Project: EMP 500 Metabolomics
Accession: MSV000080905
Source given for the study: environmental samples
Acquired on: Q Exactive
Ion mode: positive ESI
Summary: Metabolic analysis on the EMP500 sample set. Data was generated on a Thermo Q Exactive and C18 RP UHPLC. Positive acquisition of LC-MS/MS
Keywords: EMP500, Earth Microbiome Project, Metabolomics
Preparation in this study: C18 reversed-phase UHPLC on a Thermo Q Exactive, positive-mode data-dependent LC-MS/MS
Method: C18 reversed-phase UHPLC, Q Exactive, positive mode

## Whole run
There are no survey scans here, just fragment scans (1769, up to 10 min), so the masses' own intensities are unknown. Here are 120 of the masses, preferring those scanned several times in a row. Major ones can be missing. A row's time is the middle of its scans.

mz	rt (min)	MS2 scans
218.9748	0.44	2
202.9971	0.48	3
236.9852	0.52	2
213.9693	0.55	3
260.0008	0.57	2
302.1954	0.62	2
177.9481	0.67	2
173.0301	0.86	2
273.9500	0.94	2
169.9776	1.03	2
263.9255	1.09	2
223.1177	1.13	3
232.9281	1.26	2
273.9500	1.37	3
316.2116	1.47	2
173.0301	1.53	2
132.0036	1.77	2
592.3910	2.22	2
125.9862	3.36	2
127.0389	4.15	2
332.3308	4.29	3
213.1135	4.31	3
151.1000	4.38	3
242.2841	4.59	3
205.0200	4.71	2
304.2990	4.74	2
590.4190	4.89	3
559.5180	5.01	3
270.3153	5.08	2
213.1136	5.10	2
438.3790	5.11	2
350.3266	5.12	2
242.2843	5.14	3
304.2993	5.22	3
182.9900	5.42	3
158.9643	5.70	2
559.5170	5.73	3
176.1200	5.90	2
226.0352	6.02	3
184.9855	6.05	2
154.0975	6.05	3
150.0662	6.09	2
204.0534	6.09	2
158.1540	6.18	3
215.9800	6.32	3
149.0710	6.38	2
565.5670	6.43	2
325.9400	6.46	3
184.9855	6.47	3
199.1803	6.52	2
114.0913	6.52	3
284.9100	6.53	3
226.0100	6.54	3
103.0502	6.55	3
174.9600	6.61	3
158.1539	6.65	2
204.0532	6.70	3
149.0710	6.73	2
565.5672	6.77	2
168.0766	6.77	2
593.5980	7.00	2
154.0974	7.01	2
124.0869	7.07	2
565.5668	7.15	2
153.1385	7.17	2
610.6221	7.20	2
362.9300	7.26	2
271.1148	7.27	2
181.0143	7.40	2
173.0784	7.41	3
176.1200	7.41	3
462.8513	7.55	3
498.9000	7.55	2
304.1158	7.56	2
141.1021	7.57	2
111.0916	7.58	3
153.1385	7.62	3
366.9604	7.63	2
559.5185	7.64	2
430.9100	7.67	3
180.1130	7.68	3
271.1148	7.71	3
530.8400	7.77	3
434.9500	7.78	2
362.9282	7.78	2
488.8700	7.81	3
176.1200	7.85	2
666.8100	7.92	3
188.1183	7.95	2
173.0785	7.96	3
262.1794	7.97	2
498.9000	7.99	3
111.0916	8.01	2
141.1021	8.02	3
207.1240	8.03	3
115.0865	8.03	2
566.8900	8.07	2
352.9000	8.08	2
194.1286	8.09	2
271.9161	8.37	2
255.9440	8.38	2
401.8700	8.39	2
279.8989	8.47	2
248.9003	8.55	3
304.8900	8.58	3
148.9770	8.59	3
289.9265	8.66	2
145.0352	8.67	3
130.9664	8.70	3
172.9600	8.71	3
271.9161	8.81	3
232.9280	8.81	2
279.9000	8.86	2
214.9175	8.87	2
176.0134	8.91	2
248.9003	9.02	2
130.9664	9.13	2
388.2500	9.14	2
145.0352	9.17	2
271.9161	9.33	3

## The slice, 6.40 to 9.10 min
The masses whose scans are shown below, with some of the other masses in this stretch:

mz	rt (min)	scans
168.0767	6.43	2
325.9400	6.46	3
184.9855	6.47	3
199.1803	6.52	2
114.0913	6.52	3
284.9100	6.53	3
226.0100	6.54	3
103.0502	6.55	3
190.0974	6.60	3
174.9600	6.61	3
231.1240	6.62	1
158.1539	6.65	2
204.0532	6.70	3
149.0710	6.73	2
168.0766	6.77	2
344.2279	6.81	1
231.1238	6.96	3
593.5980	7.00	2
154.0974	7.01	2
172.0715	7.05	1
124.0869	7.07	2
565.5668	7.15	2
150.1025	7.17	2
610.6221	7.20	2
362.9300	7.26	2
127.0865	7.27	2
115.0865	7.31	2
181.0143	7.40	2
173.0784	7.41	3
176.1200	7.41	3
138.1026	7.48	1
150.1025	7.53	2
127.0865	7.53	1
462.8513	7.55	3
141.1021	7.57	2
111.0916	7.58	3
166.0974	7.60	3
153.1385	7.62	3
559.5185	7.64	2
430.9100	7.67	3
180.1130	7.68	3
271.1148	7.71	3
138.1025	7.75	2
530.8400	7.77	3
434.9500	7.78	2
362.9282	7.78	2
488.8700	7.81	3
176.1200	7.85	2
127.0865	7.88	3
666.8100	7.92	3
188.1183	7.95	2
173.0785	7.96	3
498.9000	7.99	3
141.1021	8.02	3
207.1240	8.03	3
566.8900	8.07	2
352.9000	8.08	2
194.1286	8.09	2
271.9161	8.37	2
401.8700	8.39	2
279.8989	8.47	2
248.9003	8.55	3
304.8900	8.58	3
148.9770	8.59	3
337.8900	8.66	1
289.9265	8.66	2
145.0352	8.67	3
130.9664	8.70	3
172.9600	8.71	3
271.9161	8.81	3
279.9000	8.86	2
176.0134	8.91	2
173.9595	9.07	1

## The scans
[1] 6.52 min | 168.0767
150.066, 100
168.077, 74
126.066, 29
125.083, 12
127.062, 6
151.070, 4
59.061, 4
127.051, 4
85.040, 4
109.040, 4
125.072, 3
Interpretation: C7H10N3O2+; most likely C7H9N3O2 as [M+H]+. No structure assigned.
Annotated peaks:
- 59.061 C2H7N2+
- 126.066 C5H8N3O+ (C2H2O lost)
- 150.066 C7H8N3O+ (H2O lost)
- 168.077 precursor
Chance of each structure for C7H9N3O2 [M+H]+:
- N-(6-methoxypyrimidin-4-yl)acetamide, COc1cc(NC(C)=O)ncn1: 6%
- CC(=O)c1c(N)nc(C)[nH]c1=O (in silico): 4%
- N-(2-methyl-6-oxo-1H-pyrimidin-4-yl)acetamide, CC(=O)Nc1cc(=O)[nH]c(C)n1 (in silico): 3%
- not listed: 87%

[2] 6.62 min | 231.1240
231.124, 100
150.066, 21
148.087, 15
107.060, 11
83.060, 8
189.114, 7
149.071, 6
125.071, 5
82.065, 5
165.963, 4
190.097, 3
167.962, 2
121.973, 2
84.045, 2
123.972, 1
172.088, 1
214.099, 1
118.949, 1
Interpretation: C12H15N4O+; most likely C12H14N4O as [M+H]+. No structure assigned.
Annotated peaks:
- 82.065 C5H8N+
- 83.060 C4H7N2+
- 84.045 C4H6NO+
- 107.060 C6H7N2+
- 125.071 C6H9N2O+
- 148.087 C8H10N3+ (C4H5NO lost)
- 149.071 C8H9N2O+ (C4H6N2 lost)
- 150.066 C7H8N3O+ (C5H7N lost)
- 189.114 C10H13N4+ (C2H2O lost)
- 190.097 C10H12N3O+ (C2H3N lost)
- 231.124 precursor
Chance of each structure for C12H14N4O [M+H]+:
- Cc1cc(-n2c(C)nc(C)cc2=O)nc(C)n1 (in silico): 6%
- Cc1cc(N2N=C(C3CC3)CC2=O)nc(C)n1: 4%
- not listed: 90%

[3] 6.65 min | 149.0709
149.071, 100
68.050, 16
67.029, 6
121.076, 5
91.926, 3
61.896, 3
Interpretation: C8H9N2O+; most likely C8H8N2O as [M+H]+. No structure assigned.
Annotated peaks:
- 67.029 C3H3N2+ (C5H6O lost)
- 68.050 C4H6N+ (C4H3NO lost)
- 121.076 C7H9N2+ (CO lost)
- 149.071 precursor
Chance of each structure for C8H8N2O [M+H]+:
- 3-(1H-pyrrol-2-yl)-1,3-dihydropyrrol-2-one, O=C1NC=CC1c1ccc[nH]1: 37%
- 2-(2-cyclopropyl-1,3-oxazol-4-yl)acetonitrile, N#CCc1coc(C2CC2)n1: 3%
- not listed: 60%

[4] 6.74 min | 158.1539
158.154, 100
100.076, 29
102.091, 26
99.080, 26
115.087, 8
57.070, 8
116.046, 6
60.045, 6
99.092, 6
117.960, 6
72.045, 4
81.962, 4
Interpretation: C9H20NO+; most likely C9H19NO as [M+H]+. No structure assigned.
Annotated peaks:
- 57.070 C4H9+
- 60.045 C2H6NO+ (C7H14 lost)
- 72.045 C3H6NO+ (C6H14 lost)
- 99.080 C6H11O+ (C3H9N lost)
- 100.076 C5H10NO+ (C4H10 lost)
- 102.091 C5H12NO+ (C4H8 lost)
- 158.154 precursor
Chance of each structure for C9H19NO [M+H]+:
- N,N-dibutylformamide, CCCCN(C=O)CCCC: 8%
- N-heptylacetamide, CCCCCCCNC(C)=O: 5%
- 3-methyl-N-propylpentanamide, CCCNC(=O)CC(C)CC: 5%
- not listed: 82%

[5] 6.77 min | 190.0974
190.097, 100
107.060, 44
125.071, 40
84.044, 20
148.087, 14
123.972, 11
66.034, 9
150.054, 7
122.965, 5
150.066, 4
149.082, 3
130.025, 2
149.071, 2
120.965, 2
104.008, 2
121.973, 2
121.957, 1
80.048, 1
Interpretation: C10H12N3O+; most likely C10H11N3O as [M+H]+. No structure assigned.
Annotated peaks:
- 66.034 C4H4N+
- 84.044 C4H6NO+
- 107.060 C6H7N2+ (C4H5NO lost)
- 125.071 C6H9N2O+ (C4H3N lost)
- 148.087 C8H10N3+ (C2H2O lost)
- 149.071 C8H9N2O+ (C2H3N lost)
- 150.066 C7H8N3O+ (C3H4 lost)
- 190.097 precursor
Chance of each structure for C10H11N3O [M+H]+:
- Cc1cc(C)n2c(=O)cc(C)nc2n1 (in silico): 20%
- not listed: 80%

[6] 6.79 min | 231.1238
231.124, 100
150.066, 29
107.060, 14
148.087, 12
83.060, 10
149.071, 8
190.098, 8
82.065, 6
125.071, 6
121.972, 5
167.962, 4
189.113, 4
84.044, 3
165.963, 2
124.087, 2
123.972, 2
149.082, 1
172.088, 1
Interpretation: C12H15N4O+; most likely C12H14N4O as [M+H]+. No structure assigned.
Annotated peaks:
- 82.065 C5H8N+
- 83.060 C4H7N2+
- 84.044 C4H6NO+
- 107.060 C6H7N2+
- 124.087 C6H10N3+
- 125.071 C6H9N2O+
- 148.087 C8H10N3+ (C4H5NO lost)
- 149.071 C8H9N2O+ (C4H6N2 lost)
- 149.082 C7H9N4+ (C5H6O lost)
- 150.066 C7H8N3O+ (C5H7N lost)
- 189.113 C10H13N4+ (C2H2O lost)
- 190.098 C10H12N3O+ (C2H3N lost)
- 231.124 precursor
Chance of each structure for C12H14N4O [M+H]+:
- Cc1cc(-n2c(C)nc(C)cc2=O)nc(C)n1 (in silico): 6%
- Cc1cc(N2N=C(C3CC3)CC2=O)nc(C)n1: 4%
- not listed: 90%

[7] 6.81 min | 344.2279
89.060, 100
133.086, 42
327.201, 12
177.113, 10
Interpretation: Best structure, with high confidence: heptaethylene glycol, OCCOCCOCCOCCOCCOCCOCCO (C14H30O8, [M+NH4]+). Class: Organooxygen compounds.
Annotated peaks:
- 89.060 C4H9O2+ from *CCOCCO
- 133.086 C6H13O3+ from *CCOCCOCCO
- 177.113 C8H17O4+ from *CCOCCOCCOCCO
- 327.201 C14H31O8+ (NH3 lost)
Chance of each structure for C14H30O8 [M+NH4]+:
- heptaethylene glycol, OCCOCCOCCOCCOCCOCCOCCO: 96%
- not listed: 4%

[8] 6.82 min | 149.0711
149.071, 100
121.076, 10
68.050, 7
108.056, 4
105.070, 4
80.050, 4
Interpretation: C8H9N2O+; most likely C8H8N2O as [M+H]+. No structure assigned.
Annotated peaks:
- 68.050 C4H6N+ (C4H3NO lost)
- 80.050 C5H6N+ (C3H3NO lost)
- 121.076 C7H9N2+ (CO lost)
- 149.071 precursor
Chance of each structure for C8H8N2O [M+H]+:
- 3-(1H-pyrrol-2-yl)-1,3-dihydropyrrol-2-one, O=C1NC=CC1c1ccc[nH]1: 8%
- 6,7-dihydro-5H-pyrrolo[2,3-c]azepin-8-one, O=C1NCCC=C2C=CN=C12: 3%
- not listed: 89%

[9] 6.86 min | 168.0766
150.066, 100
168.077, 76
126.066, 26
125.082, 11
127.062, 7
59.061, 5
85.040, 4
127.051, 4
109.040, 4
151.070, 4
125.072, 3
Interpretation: C7H10N3O2+; most likely C7H9N3O2 as [M+H]+. No structure assigned.
Annotated peaks:
- 59.061 C2H7N2+
- 85.040 C3H5N2O+ (C4H5NO lost)
- 109.040 C5H5N2O+ (C2H5NO lost)
- 126.066 C5H8N3O+ (C2H2O lost)
- 127.051 C5H7N2O2+ (C2H3N lost)
- 150.066 C7H8N3O+ (H2O lost)
- 168.077 precursor
Chance of each structure for C7H9N3O2 [M+H]+:
- N-(6-methoxypyrimidin-4-yl)acetamide, COc1cc(NC(C)=O)ncn1: 6%
- CC(=O)c1c(N)nc(C)[nH]c1=O (in silico): 4%
- N-(2-methyl-6-oxo-1H-pyrimidin-4-yl)acetamide, CC(=O)Nc1cc(=O)[nH]c(C)n1 (in silico): 3%
- not listed: 87%

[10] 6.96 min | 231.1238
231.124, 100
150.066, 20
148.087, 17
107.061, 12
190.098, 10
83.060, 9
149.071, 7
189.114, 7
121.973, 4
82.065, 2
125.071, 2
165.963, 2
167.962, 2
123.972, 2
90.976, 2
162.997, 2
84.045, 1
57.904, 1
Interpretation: Composition C12H15N4O+; not identified further.
Annotated peaks:
- 82.065 C5H8N+
- 83.060 C4H7N2+
- 84.045 C4H6NO+
- 107.061 C6H7N2+
- 125.071 C6H9N2O+
- 148.087 C8H10N3+ (C4H5NO lost)
- 149.071 C8H9N2O+ (C4H6N2 lost)
- 150.066 C7H8N3O+ (C5H7N lost)
- 189.114 C10H13N4+ (C2H2O lost)
- 190.098 C10H12N3O+ (C2H3N lost)
- 231.124 precursor

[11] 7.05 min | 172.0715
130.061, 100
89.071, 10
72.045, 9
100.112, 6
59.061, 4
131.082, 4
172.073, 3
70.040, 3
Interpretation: C6H10N3O3+; most likely C6H9N3O3 as [M+H]+. No structure assigned.
Annotated peaks:
- 72.045 C3H6NO+
- 89.071 C3H9N2O+ (C3HNO2 lost)
- 130.061 C4H8N3O2+ (C2H2O lost)
- 172.073 precursor
Chance of each structure for C6H9N3O3 [M+H]+:
- CC(=O)NC1CNC(=O)NC1=O (in silico): 9%
- N-(4-methyl-2,5-dioxoimidazolidin-4-yl)acetamide, CC(=O)NC1(C)NC(=O)NC1=O: 8%
- N-[(2,5-dioxoimidazolidin-4-yl)methyl]acetamide, CC(=O)NCC1NC(=O)NC1=O: 7%
- N-(3-methyl-2,5-dioxoimidazolidin-4-yl)acetamide, CC(=O)NC1C(=O)NC(=O)N1C: 5%
- not listed: 71%

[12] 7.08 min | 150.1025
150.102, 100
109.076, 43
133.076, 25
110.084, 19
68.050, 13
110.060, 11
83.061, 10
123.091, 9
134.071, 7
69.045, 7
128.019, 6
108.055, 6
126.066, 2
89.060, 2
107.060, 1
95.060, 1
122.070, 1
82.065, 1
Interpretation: Composition C8H12N3+; not identified further.
Annotated peaks:
- 68.050 C4H6N+ (C4H6N2 lost)
- 69.045 C3H5N2+ (C5H7N lost)
- 83.061 C4H7N2+ (C4H5N lost)
- 108.055 C5H6N3+ (C3H6 lost)
- 109.076 C6H9N2+ (C2H3N lost)
- 123.091 C7H11N2+ (HCN lost)
- 133.076 C8H9N2+ (NH3 lost)
- 134.071 C7H8N3+ (CH4 lost)
- 150.102 precursor

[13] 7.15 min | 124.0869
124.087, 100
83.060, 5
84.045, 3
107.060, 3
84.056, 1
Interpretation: Composition C6H10N3+; not identified further.
Annotated peaks:
- 83.060 C4H7N2+ (C2H3N lost)
- 84.056 C3H6N3+ (C3H4 lost)
- 107.060 C6H7N2+ (NH3 lost)
- 124.087 precursor

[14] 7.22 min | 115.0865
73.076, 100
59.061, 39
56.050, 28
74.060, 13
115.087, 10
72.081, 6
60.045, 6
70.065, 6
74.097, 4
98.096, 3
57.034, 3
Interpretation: C5H11N2O+; most likely C5H10N2O as [M+H]+. No structure assigned.
Annotated peaks:
- 56.050 C3H6N+ (C2H5NO lost)
- 59.061 C2H7N2+ (C3H4O lost)
- 60.045 C2H6NO+ (C3H5N lost)
- 70.065 C4H8N+ (CH3NO lost)
- 72.081 C4H10N+ (HNCO lost)
- 73.076 C3H9N2+ (C2H2O lost)
- 74.060 C3H8NO+ (C2H3N lost)
- 115.087 precursor
Chance of each structure for C5H10N2O [M+H]+:
- N-(1-aminopropylidene)acetamide, CCC(N)=NC(C)=O: 11%
- N-ethanimidoyl-N-methylacetamide, CC(=N)N(C)C(C)=O: 5%
- not listed: 84%

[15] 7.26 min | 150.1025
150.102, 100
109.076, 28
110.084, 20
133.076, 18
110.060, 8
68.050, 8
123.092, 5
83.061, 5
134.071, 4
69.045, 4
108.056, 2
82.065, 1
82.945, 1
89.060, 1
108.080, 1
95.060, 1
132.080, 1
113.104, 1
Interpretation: Composition C8H12N3+; not identified further.
Annotated peaks:
- 68.050 C4H6N+ (C4H6N2 lost)
- 69.045 C3H5N2+ (C5H7N lost)
- 82.065 C5H8N+ (C3H4N2 lost)
- 83.061 C4H7N2+ (C4H5N lost)
- 108.056 C5H6N3+ (C3H6 lost)
- 109.076 C6H9N2+ (C2H3N lost)
- 123.092 C7H11N2+ (HCN lost)
- 133.076 C8H9N2+ (NH3 lost)
- 134.071 C7H8N3+ (CH4 lost)
- 150.102 precursor

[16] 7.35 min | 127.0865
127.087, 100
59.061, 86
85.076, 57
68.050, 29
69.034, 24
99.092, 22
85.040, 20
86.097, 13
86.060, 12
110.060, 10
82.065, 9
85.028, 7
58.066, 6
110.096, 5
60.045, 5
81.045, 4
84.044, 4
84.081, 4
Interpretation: Composition C6H11N2O+; not identified further.
Annotated peaks:
- 58.066 C3H8N+ (C3H3NO lost)
- 59.061 C2H7N2+ (C4H4O lost)
- 60.045 C2H6NO+ (C4H5N lost)
- 68.050 C4H6N+ (C2H5NO lost)
- 69.034 C4H5O+ (C2H6N2 lost)
- 81.045 C4H5N2+ (C2H6O lost)
- 82.065 C5H8N+ (CH3NO lost)
- 84.044 C4H6NO+ (C2H5N lost)
- 84.081 C5H10N+ (HNCO lost)
- 85.040 C3H5N2O+ (C3H6 lost)
- 85.076 C4H9N2+ (C2H2O lost)
- 86.060 C4H8NO+ (C2H3N lost)
- 99.092 C5H11N2+ (CO lost)
- 110.060 C6H8NO+ (NH3 lost)
- 127.087 precursor

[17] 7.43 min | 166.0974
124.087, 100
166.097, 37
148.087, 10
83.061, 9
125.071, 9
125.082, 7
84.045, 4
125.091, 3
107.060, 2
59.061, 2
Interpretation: C8H12N3O+; most likely C8H11N3O as [M+H]+. No structure assigned.
Annotated peaks:
- 83.061 C4H7N2+ (C4H5NO lost)
- 124.087 C6H10N3+ (C2H2O lost)
- 125.071 C6H9N2O+ (C2H3N lost)
- 148.087 C8H10N3+ (H2O lost)
- 166.097 precursor
Chance of each structure for C8H11N3O [M+H]+:
- N-(2,5-dimethylpyrimidin-4-yl)acetamide, CC(=O)Nc1nc(C)ncc1C (in silico): 9%
- CC(=O)Nc1cnc(C)nc1C (in silico): 4%
- CC(=O)Nc1nc(C)cnc1C (in silico): 4%
- not listed: 83%

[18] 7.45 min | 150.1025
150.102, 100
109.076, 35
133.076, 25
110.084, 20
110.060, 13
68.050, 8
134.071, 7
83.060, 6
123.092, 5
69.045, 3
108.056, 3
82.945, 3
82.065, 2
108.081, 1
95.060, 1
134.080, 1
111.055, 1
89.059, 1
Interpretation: Composition C8H12N3+; not identified further.
Annotated peaks:
- 68.050 C4H6N+ (C4H6N2 lost)
- 69.045 C3H5N2+ (C5H7N lost)
- 82.065 C5H8N+ (C3H4N2 lost)
- 83.060 C4H7N2+ (C4H5N lost)
- 108.056 C5H6N3+ (C3H6 lost)
- 109.076 C6H9N2+ (C2H3N lost)
- 123.092 C7H11N2+ (HCN lost)
- 133.076 C8H9N2+ (NH3 lost)
- 134.071 C7H8N3+ (CH4 lost)
- 150.102 precursor

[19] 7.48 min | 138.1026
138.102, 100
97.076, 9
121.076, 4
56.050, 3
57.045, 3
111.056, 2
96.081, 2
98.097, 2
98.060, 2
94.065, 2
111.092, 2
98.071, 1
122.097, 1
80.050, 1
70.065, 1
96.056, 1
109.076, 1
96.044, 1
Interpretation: Composition C7H12N3+; not identified further.
Annotated peaks:
- 56.050 C3H6N+ (C4H6N2 lost)
- 57.045 C2H5N2+ (C5H7N lost)
- 70.065 C4H8N+ (C3H4N2 lost)
- 80.050 C5H6N+ (C2H6N2 lost)
- 94.065 C6H8N+ (CH4N2 lost)
- 96.056 C4H6N3+ (C3H6 lost)
- 96.081 C6H10N+ (CH2N2 lost)
- 97.076 C5H9N2+ (C2H3N lost)
- 98.071 C4H8N3+ (C3H4 lost)
- 98.097 C6H12N+ (CN2 lost)
- 109.076 C6H9N2+ (CH3N lost)
- 111.092 C6H11N2+ (HCN lost)
- 121.076 C7H9N2+ (NH3 lost)
- 138.102 precursor

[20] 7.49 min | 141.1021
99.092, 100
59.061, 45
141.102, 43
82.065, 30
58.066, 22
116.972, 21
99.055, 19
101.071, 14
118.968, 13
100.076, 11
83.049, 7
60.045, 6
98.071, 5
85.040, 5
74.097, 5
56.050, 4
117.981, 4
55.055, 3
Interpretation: Composition C7H13N2O+; not identified further.
Annotated peaks:
- 56.050 C3H6N+ (C4H7NO lost)
- 58.066 C3H8N+ (C4H5NO lost)
- 59.061 C2H7N2+ (C5H6O lost)
- 60.045 C2H6NO+ (C5H7N lost)
- 74.097 C4H12N+ (C3HNO lost)
- 82.065 C5H8N+ (C2H5NO lost)
- 83.049 C5H7O+ (C2H6N2 lost)
- 85.040 C3H5N2O+ (C4H8 lost)
- 99.055 C4H7N2O+ (C3H6 lost)
- 99.092 C5H11N2+ (C2H2O lost)
- 100.076 C5H10NO+ (C2H3N lost)
- 101.071 C4H9N2O+ (C3H4 lost)
- 141.102 precursor

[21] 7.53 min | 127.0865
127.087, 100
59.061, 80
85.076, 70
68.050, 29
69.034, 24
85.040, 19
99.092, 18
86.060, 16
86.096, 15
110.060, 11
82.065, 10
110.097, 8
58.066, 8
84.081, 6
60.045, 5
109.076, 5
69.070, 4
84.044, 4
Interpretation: Composition C6H11N2O+; not identified further.
Annotated peaks:
- 58.066 C3H8N+ (C3H3NO lost)
- 59.061 C2H7N2+ (C4H4O lost)
- 60.045 C2H6NO+ (C4H5N lost)
- 68.050 C4H6N+ (C2H5NO lost)
- 69.034 C4H5O+ (C2H6N2 lost)
- 69.070 C5H9+ (CH2N2O lost)
- 82.065 C5H8N+ (CH3NO lost)
- 84.044 C4H6NO+ (C2H5N lost)
- 84.081 C5H10N+ (HNCO lost)
- 85.040 C3H5N2O+ (C3H6 lost)
- 85.076 C4H9N2+ (C2H2O lost)
- 86.060 C4H8NO+ (C2H3N lost)
- 99.092 C5H11N2+ (CO lost)
- 109.076 C6H9N2+ (H2O lost)
- 110.060 C6H8NO+ (NH3 lost)
- 127.087 precursor

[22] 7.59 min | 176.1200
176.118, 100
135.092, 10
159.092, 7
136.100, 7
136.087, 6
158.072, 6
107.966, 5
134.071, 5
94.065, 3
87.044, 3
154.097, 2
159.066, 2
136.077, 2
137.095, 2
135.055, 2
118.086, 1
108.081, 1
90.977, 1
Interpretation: Composition C10H14N3+; not identified further.
Annotated peaks:
- 94.065 C6H8N+ (C4H6N2 lost)
- 108.081 C7H10N+ (C3H4N2 lost)
- 134.071 C7H8N3+ (C3H6 lost)
- 135.092 C8H11N2+ (C2H3N lost)
- 136.087 C7H10N3+ (C3H4 lost)
- 136.100 C8H12N2+•
- 137.095 C7H11N3+•
- 159.092 C10H11N2+ (NH3 lost)
- 176.118 precursor

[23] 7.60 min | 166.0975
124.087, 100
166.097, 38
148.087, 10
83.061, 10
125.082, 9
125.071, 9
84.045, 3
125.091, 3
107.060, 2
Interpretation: C8H12N3O+; most likely C8H11N3O as [M+H]+. No structure assigned.
Annotated peaks:
- 83.061 C4H7N2+ (C4H5NO lost)
- 124.087 C6H10N3+ (C2H2O lost)
- 125.071 C6H9N2O+ (C2H3N lost)
- 148.087 C8H10N3+ (H2O lost)
- 166.097 precursor
Chance of each structure for C8H11N3O [M+H]+:
- N-(2,5-dimethylpyrimidin-4-yl)acetamide, CC(=O)Nc1nc(C)ncc1C (in silico): 9%
- CC(=O)Nc1cnc(C)nc1C (in silico): 4%
- CC(=O)Nc1nc(C)cnc1C (in silico): 4%
- not listed: 83%

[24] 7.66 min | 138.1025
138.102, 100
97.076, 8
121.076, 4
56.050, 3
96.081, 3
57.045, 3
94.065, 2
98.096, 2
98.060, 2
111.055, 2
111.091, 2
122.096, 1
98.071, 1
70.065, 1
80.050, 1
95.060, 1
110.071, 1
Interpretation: Composition C7H12N3+; not identified further.
Annotated peaks:
- 56.050 C3H6N+ (C4H6N2 lost)
- 57.045 C2H5N2+ (C5H7N lost)
- 70.065 C4H8N+ (C3H4N2 lost)
- 80.050 C5H6N+ (C2H6N2 lost)
- 94.065 C6H8N+ (CH4N2 lost)
- 95.060 C5H7N2+ (C2H5N lost)
- 96.081 C6H10N+ (CH2N2 lost)
- 97.076 C5H9N2+ (C2H3N lost)
- 98.071 C4H8N3+ (C3H4 lost)
- 98.096 C6H12N+ (CN2 lost)
- 110.071 C5H8N3+ (C2H4 lost)
- 111.091 C6H11N2+ (HCN lost)
- 121.076 C7H9N2+ (NH3 lost)
- 138.102 precursor

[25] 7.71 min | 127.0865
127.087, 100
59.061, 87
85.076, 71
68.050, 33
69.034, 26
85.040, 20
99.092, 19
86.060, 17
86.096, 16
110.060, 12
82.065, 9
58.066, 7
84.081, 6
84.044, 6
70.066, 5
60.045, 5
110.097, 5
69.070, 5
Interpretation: Composition C6H11N2O+; not identified further.
Annotated peaks:
- 58.066 C3H8N+ (C3H3NO lost)
- 59.061 C2H7N2+ (C4H4O lost)
- 60.045 C2H6NO+ (C4H5N lost)
- 68.050 C4H6N+ (C2H5NO lost)
- 69.034 C4H5O+ (C2H6N2 lost)
- 69.070 C5H9+ (CH2N2O lost)
- 70.066 C4H8N+ (C2H3NO lost)
- 82.065 C5H8N+ (CH3NO lost)
- 84.044 C4H6NO+ (C2H5N lost)
- 84.081 C5H10N+ (HNCO lost)
- 85.040 C3H5N2O+ (C3H6 lost)
- 85.076 C4H9N2+ (C2H2O lost)
- 86.060 C4H8NO+ (C2H3N lost)
- 99.092 C5H11N2+ (CO lost)
- 110.060 C6H8NO+ (NH3 lost)
- 127.087 precursor

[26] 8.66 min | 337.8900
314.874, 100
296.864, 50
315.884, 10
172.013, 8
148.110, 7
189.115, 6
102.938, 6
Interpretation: Likely inorganic or metal-containing ion. A better scan would help confirm this.

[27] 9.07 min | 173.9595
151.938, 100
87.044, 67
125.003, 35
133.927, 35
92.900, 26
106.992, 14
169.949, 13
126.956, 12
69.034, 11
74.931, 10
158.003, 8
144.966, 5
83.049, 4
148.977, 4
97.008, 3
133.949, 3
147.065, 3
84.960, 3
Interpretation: Likely inorganic or metal-containing ion.

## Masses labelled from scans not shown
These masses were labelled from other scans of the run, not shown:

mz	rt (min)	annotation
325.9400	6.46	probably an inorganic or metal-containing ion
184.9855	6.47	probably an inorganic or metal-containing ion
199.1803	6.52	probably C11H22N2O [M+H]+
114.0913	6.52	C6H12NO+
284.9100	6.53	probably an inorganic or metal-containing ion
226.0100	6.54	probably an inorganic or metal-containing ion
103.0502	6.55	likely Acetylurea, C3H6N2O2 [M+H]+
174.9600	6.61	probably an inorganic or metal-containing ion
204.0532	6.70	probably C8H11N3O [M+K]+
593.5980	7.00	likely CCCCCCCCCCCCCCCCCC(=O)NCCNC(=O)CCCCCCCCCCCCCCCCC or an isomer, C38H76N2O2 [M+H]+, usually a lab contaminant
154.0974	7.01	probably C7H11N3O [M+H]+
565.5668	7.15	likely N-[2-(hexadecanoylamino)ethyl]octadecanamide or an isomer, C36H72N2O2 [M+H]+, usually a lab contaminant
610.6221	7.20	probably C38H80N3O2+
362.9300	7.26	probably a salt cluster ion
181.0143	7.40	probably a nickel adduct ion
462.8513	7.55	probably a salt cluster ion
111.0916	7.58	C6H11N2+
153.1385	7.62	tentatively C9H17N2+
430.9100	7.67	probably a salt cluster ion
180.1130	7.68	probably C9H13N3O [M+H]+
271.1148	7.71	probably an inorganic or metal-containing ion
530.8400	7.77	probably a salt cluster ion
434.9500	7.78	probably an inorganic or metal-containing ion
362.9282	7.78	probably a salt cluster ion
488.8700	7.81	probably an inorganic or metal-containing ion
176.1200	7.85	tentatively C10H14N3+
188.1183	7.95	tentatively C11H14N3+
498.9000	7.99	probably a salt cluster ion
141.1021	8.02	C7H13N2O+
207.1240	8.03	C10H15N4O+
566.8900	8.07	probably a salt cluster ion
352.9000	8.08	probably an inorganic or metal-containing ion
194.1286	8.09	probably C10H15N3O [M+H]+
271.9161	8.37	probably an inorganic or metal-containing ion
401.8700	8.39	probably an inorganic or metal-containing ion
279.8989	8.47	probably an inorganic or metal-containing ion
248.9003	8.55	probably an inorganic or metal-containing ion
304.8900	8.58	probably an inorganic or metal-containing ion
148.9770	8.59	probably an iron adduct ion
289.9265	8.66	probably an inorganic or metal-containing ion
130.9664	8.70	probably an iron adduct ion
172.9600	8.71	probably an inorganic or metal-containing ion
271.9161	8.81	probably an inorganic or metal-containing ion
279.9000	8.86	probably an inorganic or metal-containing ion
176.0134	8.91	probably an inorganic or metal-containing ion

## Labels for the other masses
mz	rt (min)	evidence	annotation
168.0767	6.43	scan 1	probably C7H9N3O2 [M+H]+
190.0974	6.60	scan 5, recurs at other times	probably C10H11N3O [M+H]+ (perhaps background, or a peak's tail)
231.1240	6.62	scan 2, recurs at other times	probably C12H14N4O [M+H]+ (perhaps background, or a peak's tail)
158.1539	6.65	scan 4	probably C9H19NO [M+H]+
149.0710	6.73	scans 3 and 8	probably C8H8N2O [M+H]+
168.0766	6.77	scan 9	probably C7H9N3O2 [M+H]+
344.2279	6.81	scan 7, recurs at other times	heptaethylene glycol, C14H30O8 [M+NH4]+, usually a lab contaminant (perhaps background, or a peak's tail)
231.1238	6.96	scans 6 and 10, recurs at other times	probably C12H14N4O [M+H]+ (perhaps background, or a peak's tail)
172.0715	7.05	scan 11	probably C6H9N3O3 [M+H]+
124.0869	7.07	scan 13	C6H10N3+
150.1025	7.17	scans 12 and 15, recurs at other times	C8H12N3+ (perhaps background, or a peak's tail)
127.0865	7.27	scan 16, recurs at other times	C6H11N2O+ (perhaps background, or a peak's tail)
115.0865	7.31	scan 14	probably C5H10N2O [M+H]+
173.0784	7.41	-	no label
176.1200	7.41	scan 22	C10H14N3+
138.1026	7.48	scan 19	C7H12N3+
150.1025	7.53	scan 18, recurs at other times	C8H12N3+ (perhaps background, or a peak's tail)
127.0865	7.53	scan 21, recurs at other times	C6H11N2O+ (perhaps background, or a peak's tail)
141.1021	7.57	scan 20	C7H13N2O+
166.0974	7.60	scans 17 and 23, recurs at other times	probably C8H11N3O [M+H]+ (perhaps background, or a peak's tail)
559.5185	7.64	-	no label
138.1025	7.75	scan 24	C7H12N3+
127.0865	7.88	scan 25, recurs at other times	C6H11N2O+ (perhaps background, or a peak's tail)
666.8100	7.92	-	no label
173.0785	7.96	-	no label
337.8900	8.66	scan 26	probably an inorganic or metal-containing ion
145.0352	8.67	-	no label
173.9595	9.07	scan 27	probably an inorganic or metal-containing ion